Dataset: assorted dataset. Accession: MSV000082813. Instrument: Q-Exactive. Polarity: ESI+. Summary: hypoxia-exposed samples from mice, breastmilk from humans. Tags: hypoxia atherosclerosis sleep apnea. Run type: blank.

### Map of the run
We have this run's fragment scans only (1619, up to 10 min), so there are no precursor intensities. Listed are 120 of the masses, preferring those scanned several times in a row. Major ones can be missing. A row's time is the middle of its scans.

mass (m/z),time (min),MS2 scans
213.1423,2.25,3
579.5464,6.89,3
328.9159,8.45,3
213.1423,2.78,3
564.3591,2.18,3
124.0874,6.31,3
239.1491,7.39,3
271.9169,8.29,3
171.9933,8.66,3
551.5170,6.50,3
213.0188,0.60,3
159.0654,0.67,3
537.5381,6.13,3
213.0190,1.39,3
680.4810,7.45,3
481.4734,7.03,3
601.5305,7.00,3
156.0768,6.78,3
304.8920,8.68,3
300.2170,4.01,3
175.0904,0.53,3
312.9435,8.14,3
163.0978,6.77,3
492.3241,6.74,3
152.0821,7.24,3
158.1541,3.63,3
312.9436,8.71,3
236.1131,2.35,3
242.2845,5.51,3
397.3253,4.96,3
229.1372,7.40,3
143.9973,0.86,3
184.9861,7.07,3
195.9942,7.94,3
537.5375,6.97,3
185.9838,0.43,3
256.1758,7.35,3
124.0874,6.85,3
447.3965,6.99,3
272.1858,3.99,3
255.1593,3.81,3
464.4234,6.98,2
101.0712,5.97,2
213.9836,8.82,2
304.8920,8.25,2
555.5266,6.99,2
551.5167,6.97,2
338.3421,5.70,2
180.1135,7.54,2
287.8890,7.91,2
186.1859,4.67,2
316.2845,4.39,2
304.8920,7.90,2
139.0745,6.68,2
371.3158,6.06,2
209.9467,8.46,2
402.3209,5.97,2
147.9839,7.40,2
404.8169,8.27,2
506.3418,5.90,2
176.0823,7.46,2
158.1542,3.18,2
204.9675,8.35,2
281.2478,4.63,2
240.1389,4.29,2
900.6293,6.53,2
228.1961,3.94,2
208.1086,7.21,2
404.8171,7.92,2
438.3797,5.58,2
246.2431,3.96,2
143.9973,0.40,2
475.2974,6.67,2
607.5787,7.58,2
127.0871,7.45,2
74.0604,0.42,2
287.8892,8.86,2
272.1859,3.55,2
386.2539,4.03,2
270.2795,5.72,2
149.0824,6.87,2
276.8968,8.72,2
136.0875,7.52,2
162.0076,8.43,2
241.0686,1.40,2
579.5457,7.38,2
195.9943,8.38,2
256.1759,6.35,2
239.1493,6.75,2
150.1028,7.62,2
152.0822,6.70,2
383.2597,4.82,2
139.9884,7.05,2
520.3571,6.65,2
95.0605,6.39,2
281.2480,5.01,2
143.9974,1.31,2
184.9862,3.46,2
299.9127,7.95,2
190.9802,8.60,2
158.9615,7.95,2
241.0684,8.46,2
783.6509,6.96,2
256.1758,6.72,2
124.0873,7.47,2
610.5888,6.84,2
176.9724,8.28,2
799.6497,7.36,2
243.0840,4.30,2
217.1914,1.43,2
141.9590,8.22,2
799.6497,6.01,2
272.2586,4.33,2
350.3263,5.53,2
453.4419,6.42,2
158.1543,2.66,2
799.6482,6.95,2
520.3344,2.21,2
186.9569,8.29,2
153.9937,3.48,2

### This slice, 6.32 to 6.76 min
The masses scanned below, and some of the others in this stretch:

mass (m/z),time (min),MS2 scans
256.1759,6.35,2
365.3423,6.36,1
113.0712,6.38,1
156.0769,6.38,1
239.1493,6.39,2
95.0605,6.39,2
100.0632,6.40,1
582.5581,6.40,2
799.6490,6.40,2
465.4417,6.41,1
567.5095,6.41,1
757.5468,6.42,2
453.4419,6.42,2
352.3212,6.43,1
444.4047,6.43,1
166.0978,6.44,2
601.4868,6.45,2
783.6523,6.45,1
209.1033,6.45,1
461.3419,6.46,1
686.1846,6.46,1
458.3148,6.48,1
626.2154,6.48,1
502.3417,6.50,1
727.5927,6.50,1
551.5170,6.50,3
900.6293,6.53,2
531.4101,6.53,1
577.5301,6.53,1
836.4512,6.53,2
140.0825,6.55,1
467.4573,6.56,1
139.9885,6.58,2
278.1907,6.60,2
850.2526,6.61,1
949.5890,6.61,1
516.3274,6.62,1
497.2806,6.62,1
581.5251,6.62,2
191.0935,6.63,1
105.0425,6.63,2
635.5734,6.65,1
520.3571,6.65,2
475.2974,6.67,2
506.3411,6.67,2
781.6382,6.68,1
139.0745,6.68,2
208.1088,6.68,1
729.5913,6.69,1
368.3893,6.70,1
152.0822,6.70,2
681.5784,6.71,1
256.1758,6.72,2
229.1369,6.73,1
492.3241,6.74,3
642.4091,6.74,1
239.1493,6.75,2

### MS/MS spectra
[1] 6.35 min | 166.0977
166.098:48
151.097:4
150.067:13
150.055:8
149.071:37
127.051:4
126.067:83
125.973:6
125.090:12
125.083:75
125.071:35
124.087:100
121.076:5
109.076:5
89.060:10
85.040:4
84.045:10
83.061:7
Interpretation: Ion formula C8H12N3O+; adduct and structure open. Confidence 1.00.
Fragment ions: 166.098 = C8H12N3O+ (precursor) | 150.067 = C7H8N3O+ (CH4 lost) | 149.071 = C8H9N2O+ (NH3 lost) | 126.067 = C5H8N3O+ (C3H4 lost) | 125.071 = C6H9N2O+ (C2H3N lost) | 124.087 = C6H10N3+ (C2H2O lost) | 121.076 = C7H9N2+ (CH3NO lost) | 109.076 = C6H9N2+ (C2H3NO lost) | 85.040 = C3H5N2O+ (C5H7N lost) | 84.045 = C4H6NO+ (C4H6N2 lost) | 83.061 = C4H7N2+ (C4H5NO lost)

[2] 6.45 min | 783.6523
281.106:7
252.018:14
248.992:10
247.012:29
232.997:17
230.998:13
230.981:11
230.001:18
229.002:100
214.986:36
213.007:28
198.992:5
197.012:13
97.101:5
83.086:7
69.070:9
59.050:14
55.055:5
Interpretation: Low-mass fragments fit 97.101 C7H13+, 83.086 C6H11+, 69.070 C5H9+, 59.050 C3H7O+, 55.055 C4H7+. No formula scored well. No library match.

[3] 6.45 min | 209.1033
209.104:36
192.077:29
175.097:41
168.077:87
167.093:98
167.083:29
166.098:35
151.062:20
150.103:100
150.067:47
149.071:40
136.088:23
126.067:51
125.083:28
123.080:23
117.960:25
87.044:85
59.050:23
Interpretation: Ion formula C9H13N4O2+; adduct and structure open. Confidence 0.99.
Fragment ions: 209.104 = C9H13N4O2+ (precursor) | 192.077 = C9H10N3O2+ (NH3 lost) | 168.077 = C7H10N3O2+ (C2H3N lost) | 167.093 = C7H11N4O+ (C2H2O lost) | 167.083 = C8H11N2O2+ (CH2N2 lost) | 166.098 = C8H12N3O+ (HNCO lost) | 151.062 = C6H7N4O+ (C3H6O lost) | 150.103 = C8H12N3+ (CHNO2 lost) | 150.067 = C7H8N3O+ (C2H5NO lost) | 149.071 = C8H9N2O+ (CH4N2O lost) | 136.088 = C7H10N3+ (C2H3NO2 lost) | 126.067 = C5H8N3O+ (C4H5NO lost) | 125.083 = C5H9N4+ (C4H4O2 lost) | 87.044 = C4H7O2+ | 59.050 = C3H7O+

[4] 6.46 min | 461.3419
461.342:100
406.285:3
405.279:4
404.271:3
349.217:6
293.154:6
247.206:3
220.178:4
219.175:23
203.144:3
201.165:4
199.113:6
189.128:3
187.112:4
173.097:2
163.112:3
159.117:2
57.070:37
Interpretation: Tentative composition C32H45O2+. Confidence 0.63.
Fragment ions: 461.342 = C32H45O2+ (precursor) | 405.279 = C28H37O2+ (C4H8 lost) | 349.217 = C24H29O2+ | 293.154 = C20H21O2+ | 247.206 = C17H27O+ | 219.175 = C15H23O+ | 203.144 = C14H19O+ | 201.165 = C15H21+ | 199.113 = C14H15O+ | 189.128 = C13H17O+ | 187.112 = C13H15O+ | 173.097 = C12H13O+ | 163.112 = C11H15O+ | 159.117 = C12H15+ | 57.070 = C4H9+
Ranked candidates for C32H44O2 [M+H]+: CC(C)(C)C1=CC(=CC=CC=C2C=C(C(C)(C)C)C(=O)C(C(C)(C)C)=C2)C=C(C(C)(C)C)C1=O (37%) | other (63%)

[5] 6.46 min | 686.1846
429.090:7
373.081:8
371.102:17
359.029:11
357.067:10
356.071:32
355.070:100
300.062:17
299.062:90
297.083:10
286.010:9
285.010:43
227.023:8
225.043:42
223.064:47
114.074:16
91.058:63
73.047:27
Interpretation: Reads as siloxane background ion. Confidence 0.95.

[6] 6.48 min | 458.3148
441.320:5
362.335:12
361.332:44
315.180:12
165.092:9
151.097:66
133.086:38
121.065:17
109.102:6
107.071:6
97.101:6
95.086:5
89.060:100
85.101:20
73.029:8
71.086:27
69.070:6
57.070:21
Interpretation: Tentatively 2-[2-(2-pentadecoxyethoxy)ethoxy]ethyl hydrogen sulfate, CCCCCCCCCCCCCCCOCCOCCOCCOS(=O)(=O)O or a related isomer (C21H44O7S, [M+NH4]+). Confidence 0.67. Class: Organic sulfuric acids and derivatives.
Fragment ions: 361.332 = C21H45O4+ (H3NO3S lost) | 165.092 = C10H13O2+ | 151.097 = C6H15O4+ | 133.086 = C6H13O3+ | 121.065 = C8H9O+ | 109.102 = C8H13+ | 107.071 = C4H11O3+ | 97.101 = C7H13+ | 95.086 = C7H11+ | 89.060 = C4H9O2+ | 85.101 = C6H13+ | 73.029 = C3H5O2+ | 71.086 = C5H11+ | 69.070 = C5H9+ | 57.070 = C4H9+

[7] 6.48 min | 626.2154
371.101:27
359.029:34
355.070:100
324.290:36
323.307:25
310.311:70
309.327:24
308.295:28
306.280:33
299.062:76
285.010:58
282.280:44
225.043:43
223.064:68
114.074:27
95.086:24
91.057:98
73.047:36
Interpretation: Low-mass fragments fit 95.086 C7H11+. No formula scored well. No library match.

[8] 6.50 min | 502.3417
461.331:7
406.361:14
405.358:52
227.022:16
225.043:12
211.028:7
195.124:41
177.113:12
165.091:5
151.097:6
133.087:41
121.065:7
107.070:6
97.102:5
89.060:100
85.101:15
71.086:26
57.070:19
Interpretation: Tentatively CCCCCCCCCCCCCCCOCCOCCOCCOCCOS(=O)(=O)O or a related isomer (C23H48O8S, [M+NH4]+). Confidence 0.62. Class: Organic sulfuric acids and derivatives.
Fragment ions: 405.358 = C23H49O5+ (H3NO3S lost) | 227.022 = C6H11O7S+ | 225.043 = C7H13O6S+ | 211.028 = C6H11O6S+ | 195.124 = C8H19O5+ | 177.113 = C8H17O4+ | 165.091 = C10H13O2+ | 151.097 = C6H15O4+ | 133.087 = C6H13O3+ | 121.065 = C8H9O+ | 107.070 = C4H11O3+ | 97.102 = C7H13+ | 89.060 = C4H9O2+ | 85.101 = C6H13+ | 71.086 = C5H11+ | 57.070 = C4H9+

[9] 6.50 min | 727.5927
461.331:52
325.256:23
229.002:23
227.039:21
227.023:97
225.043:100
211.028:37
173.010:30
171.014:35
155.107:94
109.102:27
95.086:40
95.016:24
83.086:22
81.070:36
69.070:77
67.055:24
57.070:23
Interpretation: Low-mass fragments fit 109.102 C8H13+, 95.086 C7H11+, 83.086 C6H11+, 81.070 C6H9+, 69.070 C5H9+, 67.055 C5H7+, 57.070 C4H9+. No formula scored well. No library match.

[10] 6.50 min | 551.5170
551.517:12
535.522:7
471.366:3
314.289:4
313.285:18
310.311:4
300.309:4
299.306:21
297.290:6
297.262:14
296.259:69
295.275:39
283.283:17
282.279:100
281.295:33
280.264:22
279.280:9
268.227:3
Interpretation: Tentative composition C34H67N2O3+. This scan alone may not settle the call. Confidence 0.76.
Fragment ions: 551.517 = C34H67N2O3+ (precursor) | 313.285 = C18H37N2O2+ | 299.306 = C18H39N2O+ | 297.290 = C18H37N2O+ | 296.259 = C18H34NO2+ | 295.275 = C18H35N2O+ | 282.279 = C18H36NO+ | 281.295 = C18H37N2+ | 280.264 = C18H34NO+ | 279.280 = C18H35N2+

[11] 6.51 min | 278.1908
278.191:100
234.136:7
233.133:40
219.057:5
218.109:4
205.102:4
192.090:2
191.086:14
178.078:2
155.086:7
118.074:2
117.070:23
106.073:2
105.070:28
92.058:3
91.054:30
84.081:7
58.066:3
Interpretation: Ion formula C20H24N+; adduct and structure open. Confidence 1.00. Class: Dibenzocycloheptenes.
Fragment ions: 278.191 = C20H24N+ (precursor) | 233.133 = C18H17+ (C2H7N lost) | 218.109 = C17H14+• | 205.102 = C16H13+ (C4H11N lost) | 191.086 = C15H11+ (C5H13N lost) | 155.086 = C12H11+ | 117.070 = C9H9+ | 105.070 = C8H9+ | 91.054 = C7H7+ | 84.081 = C5H10N+ | 58.066 = C3H8N+

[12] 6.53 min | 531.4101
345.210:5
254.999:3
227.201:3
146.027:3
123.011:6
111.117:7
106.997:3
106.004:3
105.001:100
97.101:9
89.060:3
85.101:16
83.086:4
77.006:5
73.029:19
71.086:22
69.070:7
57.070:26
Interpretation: [M+H]+ of C30H58O5S; probably CCCCCCCCCCCCOC(=O)CCSCCC(=O)OCCCCCCC(O)CCCCC or a near isomer. Confidence 0.86. Class: Carboxylic acids and derivatives.
Fragment ions: 345.210 = C18H33O4S+ | 123.011 = C3H7O3S+ | 111.117 = C8H15+ | 105.001 = C3H5O2S+ | 97.101 = C7H13+ | 85.101 = C6H13+ | 83.086 = C6H11+ | 77.006 = C2H5OS+ | 73.029 = C3H5O2+ | 71.086 = C5H11+ | 69.070 = C5H9+ | 57.070 = C4H9+

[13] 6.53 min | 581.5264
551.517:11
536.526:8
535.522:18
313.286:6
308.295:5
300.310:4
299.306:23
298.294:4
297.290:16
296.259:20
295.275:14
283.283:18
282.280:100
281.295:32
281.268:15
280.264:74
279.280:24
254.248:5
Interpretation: Tentative composition C35H69N2O4+. This scan alone may not settle the call. Confidence 0.70.
Fragment ions: 551.517 = C34H67N2O3+ (CH2O lost) | 535.522 = C34H67N2O2+ (CH2O2 lost) | 313.286 = C18H37N2O2+ | 308.295 = C20H38NO+ | 299.306 = C18H39N2O+ | 297.290 = C18H37N2O+ | 296.259 = C18H34NO2+ | 295.275 = C18H35N2O+ | 282.280 = C18H36NO+ | 281.295 = C18H37N2+ | 280.264 = C18H34NO+ | 279.280 = C18H35N2+ | 254.248 = C16H32NO+

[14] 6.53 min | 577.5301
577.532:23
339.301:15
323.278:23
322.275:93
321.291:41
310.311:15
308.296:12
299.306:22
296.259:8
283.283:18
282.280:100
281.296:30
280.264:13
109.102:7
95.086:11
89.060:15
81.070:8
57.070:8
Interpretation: Tentative composition C36H69N2O3+. Another ion of the same compound would help confirm this. Confidence 0.86.
Fragment ions: 577.532 = C36H69N2O3+ (precursor) | 339.301 = C20H39N2O2+ | 322.275 = C20H36NO2+ | 321.291 = C20H37N2O+ | 310.311 = C20H40NO+ | 308.296 = C20H38NO+ | 299.306 = C18H39N2O+ | 296.259 = C18H34NO2+ | 282.280 = C18H36NO+ | 281.296 = C18H37N2+ | 280.264 = C18H34NO+ | 109.102 = C8H13+ | 95.086 = C7H11+ | 81.070 = C6H9+ | 57.070 = C4H9+

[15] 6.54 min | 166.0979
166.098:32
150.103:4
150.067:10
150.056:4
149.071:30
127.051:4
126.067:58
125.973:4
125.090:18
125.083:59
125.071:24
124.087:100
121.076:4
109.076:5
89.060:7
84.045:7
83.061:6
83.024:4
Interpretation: Ion formula C8H12N3O+; adduct and structure open. Confidence 1.00.
Fragment ions: 166.098 = C8H12N3O+ (precursor) | 150.067 = C7H8N3O+ (CH4 lost) | 149.071 = C8H9N2O+ (NH3 lost) | 126.067 = C5H8N3O+ (C3H4 lost) | 125.071 = C6H9N2O+ (C2H3N lost) | 124.087 = C6H10N3+ (C2H2O lost) | 121.076 = C7H9N2+ (CH3NO lost) | 109.076 = C6H9N2+ (C2H3NO lost) | 84.045 = C4H6NO+ (C4H6N2 lost) | 83.061 = C4H7N2+ (C4H5NO lost)

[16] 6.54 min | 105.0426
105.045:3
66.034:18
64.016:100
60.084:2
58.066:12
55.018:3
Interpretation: Ion formula C4H6N2Na+; adduct and structure open. Confidence 0.97. Class: Azoles. Another ion of the same compound would help confirm this.
Fragment ions: 66.034 = C4H4N+ (H2NNa lost) | 64.016 = C2H3NNa+ (C2H3N lost)

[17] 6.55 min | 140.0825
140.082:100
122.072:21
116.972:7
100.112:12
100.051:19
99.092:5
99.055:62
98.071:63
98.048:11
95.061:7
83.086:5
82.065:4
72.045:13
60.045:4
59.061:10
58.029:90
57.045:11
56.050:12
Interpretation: Ion formula C6H10N3O+; adduct and structure open. Confidence 0.96.
Fragment ions: 140.082 = C6H10N3O+ (precursor) | 122.072 = C6H8N3+ (H2O lost) | 100.051 = C3H6N3O+ (C3H4 lost) | 99.055 = C4H7N2O+ (C2H3N lost) | 98.071 = C4H8N3+ (C2H2O lost) | 95.061 = C5H7N2+ (CH3NO lost) | 82.065 = C5H8N+ (CH2N2O lost) | 72.045 = C3H6NO+ (C3H4N2 lost) | 60.045 = C2H6NO+ (C4H4N2 lost) | 59.061 = C2H7N2+ (C4H3NO lost) | 58.029 = C2H4NO+ (C4H6N2 lost) | 57.045 = C2H5N2+ (C4H5NO lost) | 56.050 = C3H6N+ (C3H4N2O lost)

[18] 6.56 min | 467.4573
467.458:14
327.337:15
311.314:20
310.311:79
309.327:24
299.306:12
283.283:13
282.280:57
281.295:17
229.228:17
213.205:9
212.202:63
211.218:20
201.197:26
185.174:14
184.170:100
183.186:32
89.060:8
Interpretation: C29H59N2O2+; most likely C29H58N2O2 as [M+H]+. No structure assigned. Confidence 0.99.
Fragment ions: 467.458 = C29H59N2O2+ (precursor) | 327.337 = C20H43N2O+ | 310.311 = C20H40NO+ | 309.327 = C20H41N2+ | 299.306 = C18H39N2O+ | 282.280 = C18H36NO+ | 281.295 = C18H37N2+ | 229.228 = C13H29N2O+ | 212.202 = C13H26NO+ | 211.218 = C13H27N2+ | 201.197 = C11H25N2O+ | 184.170 = C11H22NO+ | 183.186 = C11H23N2+
Ranked candidates for C29H58N2O2 [M+H]+: N-[2-(nonanoylamino)ethyl]octadecanamide, CCCCCCCCCCCCCCCCCC(=O)NCCNC(=O)CCCCCCCC (39%) | other (61%)

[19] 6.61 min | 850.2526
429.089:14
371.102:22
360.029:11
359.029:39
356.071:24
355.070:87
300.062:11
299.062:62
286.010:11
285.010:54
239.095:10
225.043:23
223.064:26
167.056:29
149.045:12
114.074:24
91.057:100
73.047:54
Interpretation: Reads as siloxane background ion. Confidence 0.95.

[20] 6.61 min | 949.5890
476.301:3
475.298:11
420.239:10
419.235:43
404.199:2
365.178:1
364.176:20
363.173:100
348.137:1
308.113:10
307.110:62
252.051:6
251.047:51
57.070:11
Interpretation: Tentative composition C56H87O8P2+. Confidence 0.68.
Fragment ions: 307.110 = C16H20O4P+ | 251.047 = C12H12O4P+ | 57.070 = C4H9+

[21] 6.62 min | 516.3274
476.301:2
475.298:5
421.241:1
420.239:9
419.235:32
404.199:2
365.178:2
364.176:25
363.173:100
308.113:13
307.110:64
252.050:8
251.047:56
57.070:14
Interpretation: Tentative composition C30H47NO4P+. Another ion of the same compound would help confirm this. Confidence 0.52.
Fragment ions: 475.298 = C28H44O4P+ (C2H3N lost) | 419.235 = C24H36O4P+ (C6H11N lost) | 363.173 = C20H28O4P+ | 307.110 = C16H20O4P+ | 251.047 = C12H12O4P+ | 57.070 = C4H9+

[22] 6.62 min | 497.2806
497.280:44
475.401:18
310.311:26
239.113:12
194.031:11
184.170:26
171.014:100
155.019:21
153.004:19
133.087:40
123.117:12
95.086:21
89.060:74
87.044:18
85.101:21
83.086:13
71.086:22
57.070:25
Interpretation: Ion formula C28H43NaO4P+; adduct and structure open. Another ion of the same compound would help confirm this.

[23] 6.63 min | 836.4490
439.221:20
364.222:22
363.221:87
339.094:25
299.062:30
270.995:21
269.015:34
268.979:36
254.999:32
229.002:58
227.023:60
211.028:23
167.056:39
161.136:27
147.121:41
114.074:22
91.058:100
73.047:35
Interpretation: No formula scored well. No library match.

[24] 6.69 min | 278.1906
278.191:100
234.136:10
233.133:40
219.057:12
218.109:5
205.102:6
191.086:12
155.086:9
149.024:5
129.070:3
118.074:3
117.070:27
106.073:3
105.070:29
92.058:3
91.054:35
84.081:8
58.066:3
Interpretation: Ion formula C20H24N+; adduct and structure open. Confidence 1.00. Class: Dibenzocycloheptenes.
Fragment ions: 278.191 = C20H24N+ (precursor) | 233.133 = C18H17+ (C2H7N lost) | 218.109 = C17H14+• | 205.102 = C16H13+ (C4H11N lost) | 191.086 = C15H11+ (C5H13N lost) | 155.086 = C12H11+ | 129.070 = C10H9+ | 117.070 = C9H9+ | 105.070 = C8H9+ | 91.054 = C7H7+ | 84.081 = C5H10N+ | 58.066 = C3H8N+

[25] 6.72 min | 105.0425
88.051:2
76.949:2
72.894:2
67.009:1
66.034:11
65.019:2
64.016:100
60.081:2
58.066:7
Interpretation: Ion formula C4H6N2Na+; adduct and structure open. Another ion of the same compound would help confirm this. Confidence 0.96.
Fragment ions: 66.034 = C4H4N+ (H2NNa lost) | 64.016 = C2H3NNa+ (C2H3N lost)

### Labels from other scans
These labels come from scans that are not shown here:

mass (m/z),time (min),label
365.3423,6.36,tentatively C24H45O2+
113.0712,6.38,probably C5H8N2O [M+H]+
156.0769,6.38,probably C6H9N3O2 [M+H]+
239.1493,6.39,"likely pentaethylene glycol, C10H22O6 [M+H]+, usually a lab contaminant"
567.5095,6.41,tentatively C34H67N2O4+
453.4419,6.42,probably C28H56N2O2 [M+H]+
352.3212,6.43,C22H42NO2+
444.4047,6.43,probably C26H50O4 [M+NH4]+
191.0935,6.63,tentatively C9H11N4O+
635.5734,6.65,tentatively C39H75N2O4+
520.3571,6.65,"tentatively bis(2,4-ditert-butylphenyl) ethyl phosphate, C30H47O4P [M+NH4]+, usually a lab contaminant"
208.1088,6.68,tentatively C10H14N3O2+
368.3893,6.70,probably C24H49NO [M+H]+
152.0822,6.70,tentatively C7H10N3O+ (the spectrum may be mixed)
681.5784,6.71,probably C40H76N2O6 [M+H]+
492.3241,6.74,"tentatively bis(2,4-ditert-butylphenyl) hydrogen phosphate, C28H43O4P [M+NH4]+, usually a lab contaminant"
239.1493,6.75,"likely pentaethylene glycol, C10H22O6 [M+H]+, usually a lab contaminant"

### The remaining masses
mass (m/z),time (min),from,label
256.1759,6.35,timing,"probably [M+NH4]+ of the molecule that gives 239.1493 (likely pentaethylene glycol), usually a lab contaminant"
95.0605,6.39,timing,probably [M+H-H2O]+ of the molecule that gives 113.0712 (C5H8N2O)
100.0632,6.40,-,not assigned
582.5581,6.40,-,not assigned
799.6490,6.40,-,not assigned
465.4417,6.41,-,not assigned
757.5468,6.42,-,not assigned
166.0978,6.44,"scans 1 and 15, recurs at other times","C8H12N3O+ (perhaps background, or a peak's tail)"
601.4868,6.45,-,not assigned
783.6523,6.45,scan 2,not assigned
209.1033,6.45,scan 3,C9H13N4O2+
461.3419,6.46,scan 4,tentatively C32H45O2+
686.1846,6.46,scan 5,probably a siloxane background ion
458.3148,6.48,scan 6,"tentatively 2-[2-(2-pentadecoxyethoxy)ethoxy]ethyl hydrogen sulfate or an isomer, C21H44O7S [M+NH4]+, usually a lab contaminant"
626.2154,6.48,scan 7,not assigned
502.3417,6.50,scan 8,"tentatively CCCCCCCCCCCCCCCOCCOCCOCCOCCOS(=O)(=O)O or an isomer, C23H48O8S [M+NH4]+, usually a lab contaminant"
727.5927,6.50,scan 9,not assigned
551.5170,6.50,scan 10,tentatively C34H67N2O3+
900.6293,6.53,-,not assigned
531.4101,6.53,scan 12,"likely CCCCCCCCCCCCOC(=O)CCSCCC(=O)OCCCCCCC(O)CCCCC or an isomer, C30H58O5S [M+H]+, usually a lab contaminant"
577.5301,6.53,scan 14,tentatively C36H69N2O3+
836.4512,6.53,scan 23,not assigned
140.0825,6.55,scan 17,C6H10N3O+
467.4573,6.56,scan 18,probably C29H58N2O2 [M+H]+
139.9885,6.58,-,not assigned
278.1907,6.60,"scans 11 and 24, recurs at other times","C20H24N+ (perhaps background, or a peak's tail)"
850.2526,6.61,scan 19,probably a siloxane background ion
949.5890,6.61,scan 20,tentatively C56H87O8P2+
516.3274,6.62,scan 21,tentatively C30H47NO4P+
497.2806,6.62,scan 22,probably C28H43NaO4P+
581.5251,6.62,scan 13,tentatively C35H69N2O4+
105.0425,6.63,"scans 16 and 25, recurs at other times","probably C4H6N2Na+ (perhaps background, or a peak's tail)"
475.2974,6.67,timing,"probably [M+H]+ of the molecule that gives 492.3241 (C28H43O4P), usually a lab contaminant"
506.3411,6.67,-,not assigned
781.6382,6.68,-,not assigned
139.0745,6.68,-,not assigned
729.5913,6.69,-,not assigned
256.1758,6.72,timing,"probably [M+NH4]+ of the molecule that gives 239.1493 (likely pentaethylene glycol), usually a lab contaminant"
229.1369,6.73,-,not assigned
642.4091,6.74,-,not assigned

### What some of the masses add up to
- At 6.38 min, 2 masses probably come from one molecule, C5H8N2O: 113.0712 [M+H]+ and 95.0605 [M+H-H2O]+.
- At 6.39 min, 2 masses probably come from one molecule, likely pentaethylene glycol (C10H22O6), usually a lab contaminant: 239.1493 [M+H]+ and 256.1759 [M+NH4]+.
- At 6.74 min, 2 masses probably come from one molecule, tentatively bis(2,4-ditert-butylphenyl) hydrogen phosphate (C28H43O4P), usually a lab contaminant: 492.3241 [M+NH4]+ and 475.2974 [M+H]+.
- At 6.75 min, 2 masses probably come from one molecule, likely pentaethylene glycol (C10H22O6), usually a lab contaminant: 239.1493 [M+H]+ and 256.1758 [M+NH4]+.